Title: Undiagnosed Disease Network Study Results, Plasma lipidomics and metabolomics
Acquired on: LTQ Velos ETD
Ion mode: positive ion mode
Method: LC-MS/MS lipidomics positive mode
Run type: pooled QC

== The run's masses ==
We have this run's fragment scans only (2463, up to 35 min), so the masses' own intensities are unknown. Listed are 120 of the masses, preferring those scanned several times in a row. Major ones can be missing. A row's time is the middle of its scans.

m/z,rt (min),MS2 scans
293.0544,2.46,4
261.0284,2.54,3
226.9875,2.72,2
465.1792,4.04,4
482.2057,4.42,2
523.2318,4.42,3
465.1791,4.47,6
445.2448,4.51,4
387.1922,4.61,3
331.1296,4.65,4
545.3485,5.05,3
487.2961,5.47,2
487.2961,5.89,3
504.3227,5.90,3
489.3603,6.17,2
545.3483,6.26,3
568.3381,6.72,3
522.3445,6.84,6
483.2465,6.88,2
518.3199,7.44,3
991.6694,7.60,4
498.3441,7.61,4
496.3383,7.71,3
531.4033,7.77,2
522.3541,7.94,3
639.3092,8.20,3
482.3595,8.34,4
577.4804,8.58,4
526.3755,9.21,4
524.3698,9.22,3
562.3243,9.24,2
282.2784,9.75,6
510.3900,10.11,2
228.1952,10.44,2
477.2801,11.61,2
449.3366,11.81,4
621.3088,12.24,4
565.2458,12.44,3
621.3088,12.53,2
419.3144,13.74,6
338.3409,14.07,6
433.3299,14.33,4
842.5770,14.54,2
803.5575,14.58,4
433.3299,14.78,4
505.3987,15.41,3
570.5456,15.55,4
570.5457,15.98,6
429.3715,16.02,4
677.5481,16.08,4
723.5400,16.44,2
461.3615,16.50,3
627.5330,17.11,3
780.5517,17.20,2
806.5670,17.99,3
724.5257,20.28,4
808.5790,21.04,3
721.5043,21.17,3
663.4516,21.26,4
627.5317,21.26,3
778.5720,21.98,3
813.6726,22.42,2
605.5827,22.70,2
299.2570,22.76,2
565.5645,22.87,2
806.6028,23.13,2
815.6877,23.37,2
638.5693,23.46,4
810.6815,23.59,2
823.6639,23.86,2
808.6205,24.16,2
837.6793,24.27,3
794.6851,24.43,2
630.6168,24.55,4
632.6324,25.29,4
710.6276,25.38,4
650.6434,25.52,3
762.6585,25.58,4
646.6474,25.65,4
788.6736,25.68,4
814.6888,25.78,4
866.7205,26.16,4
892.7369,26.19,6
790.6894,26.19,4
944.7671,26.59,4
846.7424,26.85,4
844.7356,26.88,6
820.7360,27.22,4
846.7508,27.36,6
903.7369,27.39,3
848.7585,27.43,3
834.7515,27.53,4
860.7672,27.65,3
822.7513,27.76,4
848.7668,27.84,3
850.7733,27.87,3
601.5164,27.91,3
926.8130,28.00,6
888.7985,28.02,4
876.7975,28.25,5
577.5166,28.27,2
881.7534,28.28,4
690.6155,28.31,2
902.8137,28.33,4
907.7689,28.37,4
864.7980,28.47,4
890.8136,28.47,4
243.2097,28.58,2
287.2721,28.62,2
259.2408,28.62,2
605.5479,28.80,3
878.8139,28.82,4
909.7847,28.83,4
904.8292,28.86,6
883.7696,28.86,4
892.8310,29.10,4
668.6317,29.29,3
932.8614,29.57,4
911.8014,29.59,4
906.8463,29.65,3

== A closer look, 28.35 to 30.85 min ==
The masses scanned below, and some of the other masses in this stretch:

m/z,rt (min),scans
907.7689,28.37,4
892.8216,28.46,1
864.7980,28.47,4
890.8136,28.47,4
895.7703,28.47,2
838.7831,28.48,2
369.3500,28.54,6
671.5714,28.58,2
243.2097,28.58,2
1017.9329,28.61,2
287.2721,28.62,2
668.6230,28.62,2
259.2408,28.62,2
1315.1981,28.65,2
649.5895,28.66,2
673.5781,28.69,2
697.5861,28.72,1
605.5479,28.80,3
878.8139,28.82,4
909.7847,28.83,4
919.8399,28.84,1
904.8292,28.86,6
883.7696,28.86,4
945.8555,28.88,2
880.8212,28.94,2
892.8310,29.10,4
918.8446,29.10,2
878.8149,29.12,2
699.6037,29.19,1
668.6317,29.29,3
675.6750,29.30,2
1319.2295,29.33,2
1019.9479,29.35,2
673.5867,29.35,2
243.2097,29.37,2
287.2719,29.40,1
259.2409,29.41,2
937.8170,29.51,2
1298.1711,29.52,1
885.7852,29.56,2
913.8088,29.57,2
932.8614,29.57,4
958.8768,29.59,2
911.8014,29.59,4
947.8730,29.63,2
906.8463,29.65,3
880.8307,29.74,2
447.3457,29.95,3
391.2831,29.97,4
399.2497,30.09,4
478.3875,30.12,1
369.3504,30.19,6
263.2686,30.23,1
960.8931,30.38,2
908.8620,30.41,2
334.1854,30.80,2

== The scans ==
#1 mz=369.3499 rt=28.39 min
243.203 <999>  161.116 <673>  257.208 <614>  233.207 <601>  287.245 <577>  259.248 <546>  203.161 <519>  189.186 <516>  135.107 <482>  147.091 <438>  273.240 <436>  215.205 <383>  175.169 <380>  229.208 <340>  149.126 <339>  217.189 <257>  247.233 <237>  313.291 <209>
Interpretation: Ion formula probably C27H45+. A better scan would help confirm this. Much of the strong signal is not assigned to this ion.

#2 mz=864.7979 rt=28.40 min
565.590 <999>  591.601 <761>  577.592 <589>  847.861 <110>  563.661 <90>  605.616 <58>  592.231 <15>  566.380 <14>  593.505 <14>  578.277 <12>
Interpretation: Ion C54H106NO6+, likely [M+NH4]+ of C54H102O6; structure open. Confidence 0.92. Likely class: Glycerolipids. A better scan would help confirm this.
Fragment ions: m/z 565.590 C38H77O2+; m/z 577.592 C39H77O2+

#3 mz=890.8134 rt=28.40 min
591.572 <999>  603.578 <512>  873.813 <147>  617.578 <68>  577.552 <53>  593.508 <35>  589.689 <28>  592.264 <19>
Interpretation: Ion formula probably C56H108NO6+.
Fragment ions: m/z 577.552 C38H73O3+; m/z 591.572 C39H75O3+; m/z 873.813 C56H107NO5+•

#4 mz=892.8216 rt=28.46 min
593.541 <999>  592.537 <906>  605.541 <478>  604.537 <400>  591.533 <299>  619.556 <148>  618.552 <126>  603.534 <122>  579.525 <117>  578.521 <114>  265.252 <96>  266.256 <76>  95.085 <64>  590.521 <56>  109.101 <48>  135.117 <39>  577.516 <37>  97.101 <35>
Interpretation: Ion formula probably C56H108NO6+. What was isolated is the M+2 isotope of that ion.

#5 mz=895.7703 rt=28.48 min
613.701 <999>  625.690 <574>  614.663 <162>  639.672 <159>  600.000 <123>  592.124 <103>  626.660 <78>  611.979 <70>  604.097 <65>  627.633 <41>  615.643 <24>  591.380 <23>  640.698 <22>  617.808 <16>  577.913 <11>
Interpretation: Composition C56H104NaO6+; not identified further. A better scan would help confirm this.

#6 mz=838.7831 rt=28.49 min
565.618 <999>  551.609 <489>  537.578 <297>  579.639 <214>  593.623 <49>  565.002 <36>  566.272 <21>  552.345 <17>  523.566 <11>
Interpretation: Composition C52H104NO6+; not identified further. A better scan would help confirm this.

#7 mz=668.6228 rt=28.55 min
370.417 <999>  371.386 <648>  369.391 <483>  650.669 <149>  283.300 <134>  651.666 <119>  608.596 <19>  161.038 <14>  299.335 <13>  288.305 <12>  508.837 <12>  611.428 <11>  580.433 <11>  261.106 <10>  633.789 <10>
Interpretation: Ion formula probably C45H80NO2+. What was isolated is the M+2 isotope of that ion.

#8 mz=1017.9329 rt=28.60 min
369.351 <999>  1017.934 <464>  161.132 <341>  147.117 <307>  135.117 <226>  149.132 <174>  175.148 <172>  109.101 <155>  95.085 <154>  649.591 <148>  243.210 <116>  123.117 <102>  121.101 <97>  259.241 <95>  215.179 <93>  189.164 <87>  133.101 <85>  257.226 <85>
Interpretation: By mass alone: 161.132 C12H17+, 149.132 C11H17+, 147.117 C11H15+, 135.117 C10H15+, 133.101 C10H13+, 123.117 C9H15+, 121.101 C9H13+, 109.101 C8H13+, 95.085 C7H11+.

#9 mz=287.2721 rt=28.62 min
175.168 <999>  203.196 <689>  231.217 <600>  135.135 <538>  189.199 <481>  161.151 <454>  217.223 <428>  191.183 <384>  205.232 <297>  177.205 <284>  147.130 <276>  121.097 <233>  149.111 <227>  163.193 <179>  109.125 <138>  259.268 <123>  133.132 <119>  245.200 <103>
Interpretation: Composition C21H35+; not identified further. A better scan would help confirm this. Much of the strong signal is not assigned to this ion.

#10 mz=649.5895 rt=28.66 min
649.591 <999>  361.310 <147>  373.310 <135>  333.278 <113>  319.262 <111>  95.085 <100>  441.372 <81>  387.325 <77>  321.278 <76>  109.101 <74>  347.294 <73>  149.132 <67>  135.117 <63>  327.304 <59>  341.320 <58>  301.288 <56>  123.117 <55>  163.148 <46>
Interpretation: Ion formula probably C45H77O2+. Confidence 0.77.
Fragment ions: m/z 95.085 C7H11+; m/z 109.101 C8H13+; m/z 123.117 C9H15+; m/z 135.117 C10H15+; m/z 149.132 C11H17+; m/z 163.148 C12H19+; m/z 301.288 C22H37+; m/z 319.262 C21H35O2+; m/z 321.278 C21H37O2+; m/z 327.304 C24H39+; m/z 333.278 C22H37O2+; m/z 341.320 C25H41+; m/z 347.294 C23H39O2+; m/z 361.310 C24H41O2+; m/z 373.310 C25H41O2+; m/z 387.325 C26H43O2+; m/z 441.372 C30H49O2+; m/z 649.591 C45H77O2+ (precursor)

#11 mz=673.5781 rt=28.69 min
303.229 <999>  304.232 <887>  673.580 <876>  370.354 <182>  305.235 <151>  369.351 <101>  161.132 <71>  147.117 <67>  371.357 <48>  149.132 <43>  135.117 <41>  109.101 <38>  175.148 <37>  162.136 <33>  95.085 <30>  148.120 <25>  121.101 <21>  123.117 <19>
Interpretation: Composition C45H76NaO2+; not identified further. What was isolated is the M+2 isotope of that ion.

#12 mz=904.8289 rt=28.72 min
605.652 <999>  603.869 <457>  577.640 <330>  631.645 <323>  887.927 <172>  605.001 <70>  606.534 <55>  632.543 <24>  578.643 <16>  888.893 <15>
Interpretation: Ion formula probably C57H110NO6+.

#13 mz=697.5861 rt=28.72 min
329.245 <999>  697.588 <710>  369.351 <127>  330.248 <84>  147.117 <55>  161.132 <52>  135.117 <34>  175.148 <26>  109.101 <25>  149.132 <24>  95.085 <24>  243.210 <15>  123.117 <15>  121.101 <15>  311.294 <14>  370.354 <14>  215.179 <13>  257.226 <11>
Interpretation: Ion C47H78NaO2+, likely [M+Na]+ of C47H78O2; structure open. Confidence 0.95. Likely class: Steroids and steroid derivatives.
Fragment ions: m/z 147.117 C11H15+; m/z 161.132 C12H17+; m/z 329.245 C20H34NaO2+; m/z 369.351 C27H45+; m/z 697.588 C47H78NaO2+ (precursor)

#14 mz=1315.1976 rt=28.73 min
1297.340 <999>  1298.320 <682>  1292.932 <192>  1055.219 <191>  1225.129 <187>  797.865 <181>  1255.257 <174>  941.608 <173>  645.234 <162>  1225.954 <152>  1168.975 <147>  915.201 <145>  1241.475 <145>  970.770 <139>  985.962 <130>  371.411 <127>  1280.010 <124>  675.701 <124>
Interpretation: Ion formula probably C90H156NO4+. This ion alone may not settle the call.

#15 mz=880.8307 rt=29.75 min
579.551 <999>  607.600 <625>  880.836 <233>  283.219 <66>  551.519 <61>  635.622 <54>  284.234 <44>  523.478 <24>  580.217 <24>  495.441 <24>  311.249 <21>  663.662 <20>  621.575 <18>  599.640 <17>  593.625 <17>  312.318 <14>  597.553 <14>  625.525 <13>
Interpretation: Ion formula probably C55H110NO6+. A better scan would help confirm this.

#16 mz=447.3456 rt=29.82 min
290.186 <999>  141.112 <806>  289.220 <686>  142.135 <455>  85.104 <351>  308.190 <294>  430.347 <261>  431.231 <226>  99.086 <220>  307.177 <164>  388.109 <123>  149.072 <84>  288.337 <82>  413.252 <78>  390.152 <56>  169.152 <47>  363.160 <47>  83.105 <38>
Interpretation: Ion formula probably C28H47O4+. Much of the strong signal is not assigned to this ion.

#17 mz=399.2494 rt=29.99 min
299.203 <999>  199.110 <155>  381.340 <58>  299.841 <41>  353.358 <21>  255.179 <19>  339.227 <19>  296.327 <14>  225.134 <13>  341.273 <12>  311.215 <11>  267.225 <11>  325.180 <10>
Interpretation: Composition C18H40O7P+; not identified further. A better scan would help confirm this. Much of the strong signal is not assigned to this ion.

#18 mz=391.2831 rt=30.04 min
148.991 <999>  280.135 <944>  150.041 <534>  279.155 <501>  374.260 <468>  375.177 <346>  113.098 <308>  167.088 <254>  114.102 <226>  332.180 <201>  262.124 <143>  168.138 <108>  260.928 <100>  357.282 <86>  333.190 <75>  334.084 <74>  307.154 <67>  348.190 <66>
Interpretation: Composition C24H39O4+; not identified further. A better scan would help confirm this. Much of the strong signal is not assigned to this ion.

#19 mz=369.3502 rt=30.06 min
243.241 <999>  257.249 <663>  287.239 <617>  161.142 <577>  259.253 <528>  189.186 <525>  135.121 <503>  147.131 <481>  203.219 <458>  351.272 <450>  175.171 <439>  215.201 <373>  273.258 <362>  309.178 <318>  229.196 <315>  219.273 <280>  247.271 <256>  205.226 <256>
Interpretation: Ion formula probably C27H45+. A better scan would help confirm this. Much of the strong signal is not assigned to this ion.

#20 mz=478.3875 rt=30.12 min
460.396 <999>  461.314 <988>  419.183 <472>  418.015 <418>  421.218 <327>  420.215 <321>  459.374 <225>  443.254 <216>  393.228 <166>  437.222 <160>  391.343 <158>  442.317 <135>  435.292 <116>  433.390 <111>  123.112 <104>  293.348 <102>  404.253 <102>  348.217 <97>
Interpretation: Ion formula probably C29H52NO4+.

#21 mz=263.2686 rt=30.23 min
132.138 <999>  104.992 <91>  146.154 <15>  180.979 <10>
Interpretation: Ion formula probably C14H35N2O2+. Confidence 0.74.
Fragment ions: m/z 132.138 C7H18NO+

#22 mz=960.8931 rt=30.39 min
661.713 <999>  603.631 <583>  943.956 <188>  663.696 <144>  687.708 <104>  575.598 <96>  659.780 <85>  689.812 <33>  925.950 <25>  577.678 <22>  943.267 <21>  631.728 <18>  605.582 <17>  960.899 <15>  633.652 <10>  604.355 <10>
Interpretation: Composition C61H118NO6+; not identified further. A better scan would help confirm this.

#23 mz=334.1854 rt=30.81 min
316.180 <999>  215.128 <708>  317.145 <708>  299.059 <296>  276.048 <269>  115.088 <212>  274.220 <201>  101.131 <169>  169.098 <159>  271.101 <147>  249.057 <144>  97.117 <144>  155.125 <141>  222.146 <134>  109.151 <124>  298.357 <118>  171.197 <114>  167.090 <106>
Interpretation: Unassigned.

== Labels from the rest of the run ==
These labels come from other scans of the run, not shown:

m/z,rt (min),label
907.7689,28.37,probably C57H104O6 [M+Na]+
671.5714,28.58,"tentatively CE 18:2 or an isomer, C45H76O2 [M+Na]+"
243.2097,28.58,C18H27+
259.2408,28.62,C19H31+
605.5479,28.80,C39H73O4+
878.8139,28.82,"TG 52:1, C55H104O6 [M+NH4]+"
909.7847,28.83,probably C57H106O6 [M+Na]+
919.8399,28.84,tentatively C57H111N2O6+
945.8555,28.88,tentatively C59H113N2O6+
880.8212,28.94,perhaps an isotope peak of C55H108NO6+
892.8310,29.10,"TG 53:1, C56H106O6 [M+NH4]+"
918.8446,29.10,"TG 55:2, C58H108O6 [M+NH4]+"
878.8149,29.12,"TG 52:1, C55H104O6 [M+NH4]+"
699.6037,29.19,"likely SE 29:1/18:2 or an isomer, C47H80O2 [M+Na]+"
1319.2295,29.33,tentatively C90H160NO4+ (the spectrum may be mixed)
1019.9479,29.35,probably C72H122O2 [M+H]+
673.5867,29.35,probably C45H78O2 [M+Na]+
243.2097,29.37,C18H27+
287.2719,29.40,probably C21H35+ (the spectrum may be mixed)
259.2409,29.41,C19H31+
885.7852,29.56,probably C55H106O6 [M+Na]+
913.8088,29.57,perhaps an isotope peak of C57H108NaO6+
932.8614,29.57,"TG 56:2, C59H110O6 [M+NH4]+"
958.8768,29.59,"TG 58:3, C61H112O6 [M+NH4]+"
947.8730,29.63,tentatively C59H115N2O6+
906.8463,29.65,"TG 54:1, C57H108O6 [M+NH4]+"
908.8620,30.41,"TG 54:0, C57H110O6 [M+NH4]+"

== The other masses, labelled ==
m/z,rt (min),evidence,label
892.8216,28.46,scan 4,perhaps an isotope peak of C56H108NO6+
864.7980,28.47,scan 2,probably C54H102O6 [M+NH4]+
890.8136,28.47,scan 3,tentatively C56H108NO6+
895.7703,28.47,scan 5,probably C56H104NaO6+
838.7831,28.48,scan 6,probably C52H104NO6+
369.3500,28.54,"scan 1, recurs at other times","tentatively C27H45+ (the spectrum may be mixed) (perhaps background, or a peak's tail)"
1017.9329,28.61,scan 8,unknown
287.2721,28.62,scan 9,probably C21H35+ (the spectrum may be mixed)
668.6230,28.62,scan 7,perhaps an isotope peak of C45H80NO2+
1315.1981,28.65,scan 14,tentatively C90H156NO4+
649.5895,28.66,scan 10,tentatively C45H77O2+
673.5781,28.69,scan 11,perhaps an isotope peak of C45H76NaO2+
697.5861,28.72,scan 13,probably C47H78O2 [M+Na]+
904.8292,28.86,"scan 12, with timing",probably [M+NH4]+ of the molecule that gives 909.7847 (C57H106O6)
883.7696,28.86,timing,probably [M+Na]+ of the molecule that gives 878.8139 (TG 52:1)
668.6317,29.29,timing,probably [M+NH4]+ of the molecule that gives 673.5867 (C45H78O2)
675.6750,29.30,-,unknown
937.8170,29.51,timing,probably [M+Na]+ of the molecule that gives 932.8614 (TG 56:2)
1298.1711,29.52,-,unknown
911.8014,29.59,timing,probably [M+Na]+ of the molecule that gives 906.8463 (TG 54:1)
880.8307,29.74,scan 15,tentatively C55H110NO6+
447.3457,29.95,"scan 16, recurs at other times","tentatively C28H47O4+ (the spectrum may be mixed) (perhaps background, or a peak's tail)"
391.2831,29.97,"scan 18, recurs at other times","probably C24H39O4+ (the spectrum may be mixed) (perhaps background, or a peak's tail)"
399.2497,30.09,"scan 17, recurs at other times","probably C18H40O7P+ (the spectrum may be mixed) (perhaps background, or a peak's tail)"
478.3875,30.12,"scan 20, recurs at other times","tentatively C29H52NO4+ (perhaps background, or a peak's tail)"
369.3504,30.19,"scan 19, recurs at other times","tentatively C27H45+ (the spectrum may be mixed) (perhaps background, or a peak's tail)"
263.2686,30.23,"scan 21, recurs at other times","tentatively C14H35N2O2+ (perhaps background, or a peak's tail)"
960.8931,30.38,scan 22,probably C61H118NO6+
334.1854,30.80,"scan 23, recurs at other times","unknown (perhaps background, or a peak's tail)"

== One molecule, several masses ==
- At 28.82 min, 2 masses probably come from one molecule, TG 52:1 (C55H104O6): 878.8139 [M+NH4]+ and 883.7696 [M+Na]+.
- At 28.83 min, 2 masses probably come from one molecule, C57H106O6: 909.7847 [M+Na]+ and 904.8292 [M+NH4]+.
- At 29.35 min, 2 masses probably come from one molecule, C45H78O2: 673.5867 [M+Na]+ and 668.6317 [M+NH4]+.
- At 29.57 min, 2 masses probably come from one molecule, TG 56:2 (C59H110O6): 932.8614 [M+NH4]+ and 937.8170 [M+Na]+.
- At 29.65 min, 2 masses probably come from one molecule, TG 54:1 (C57H108O6): 906.8463 [M+NH4]+ and 911.8014 [M+Na]+.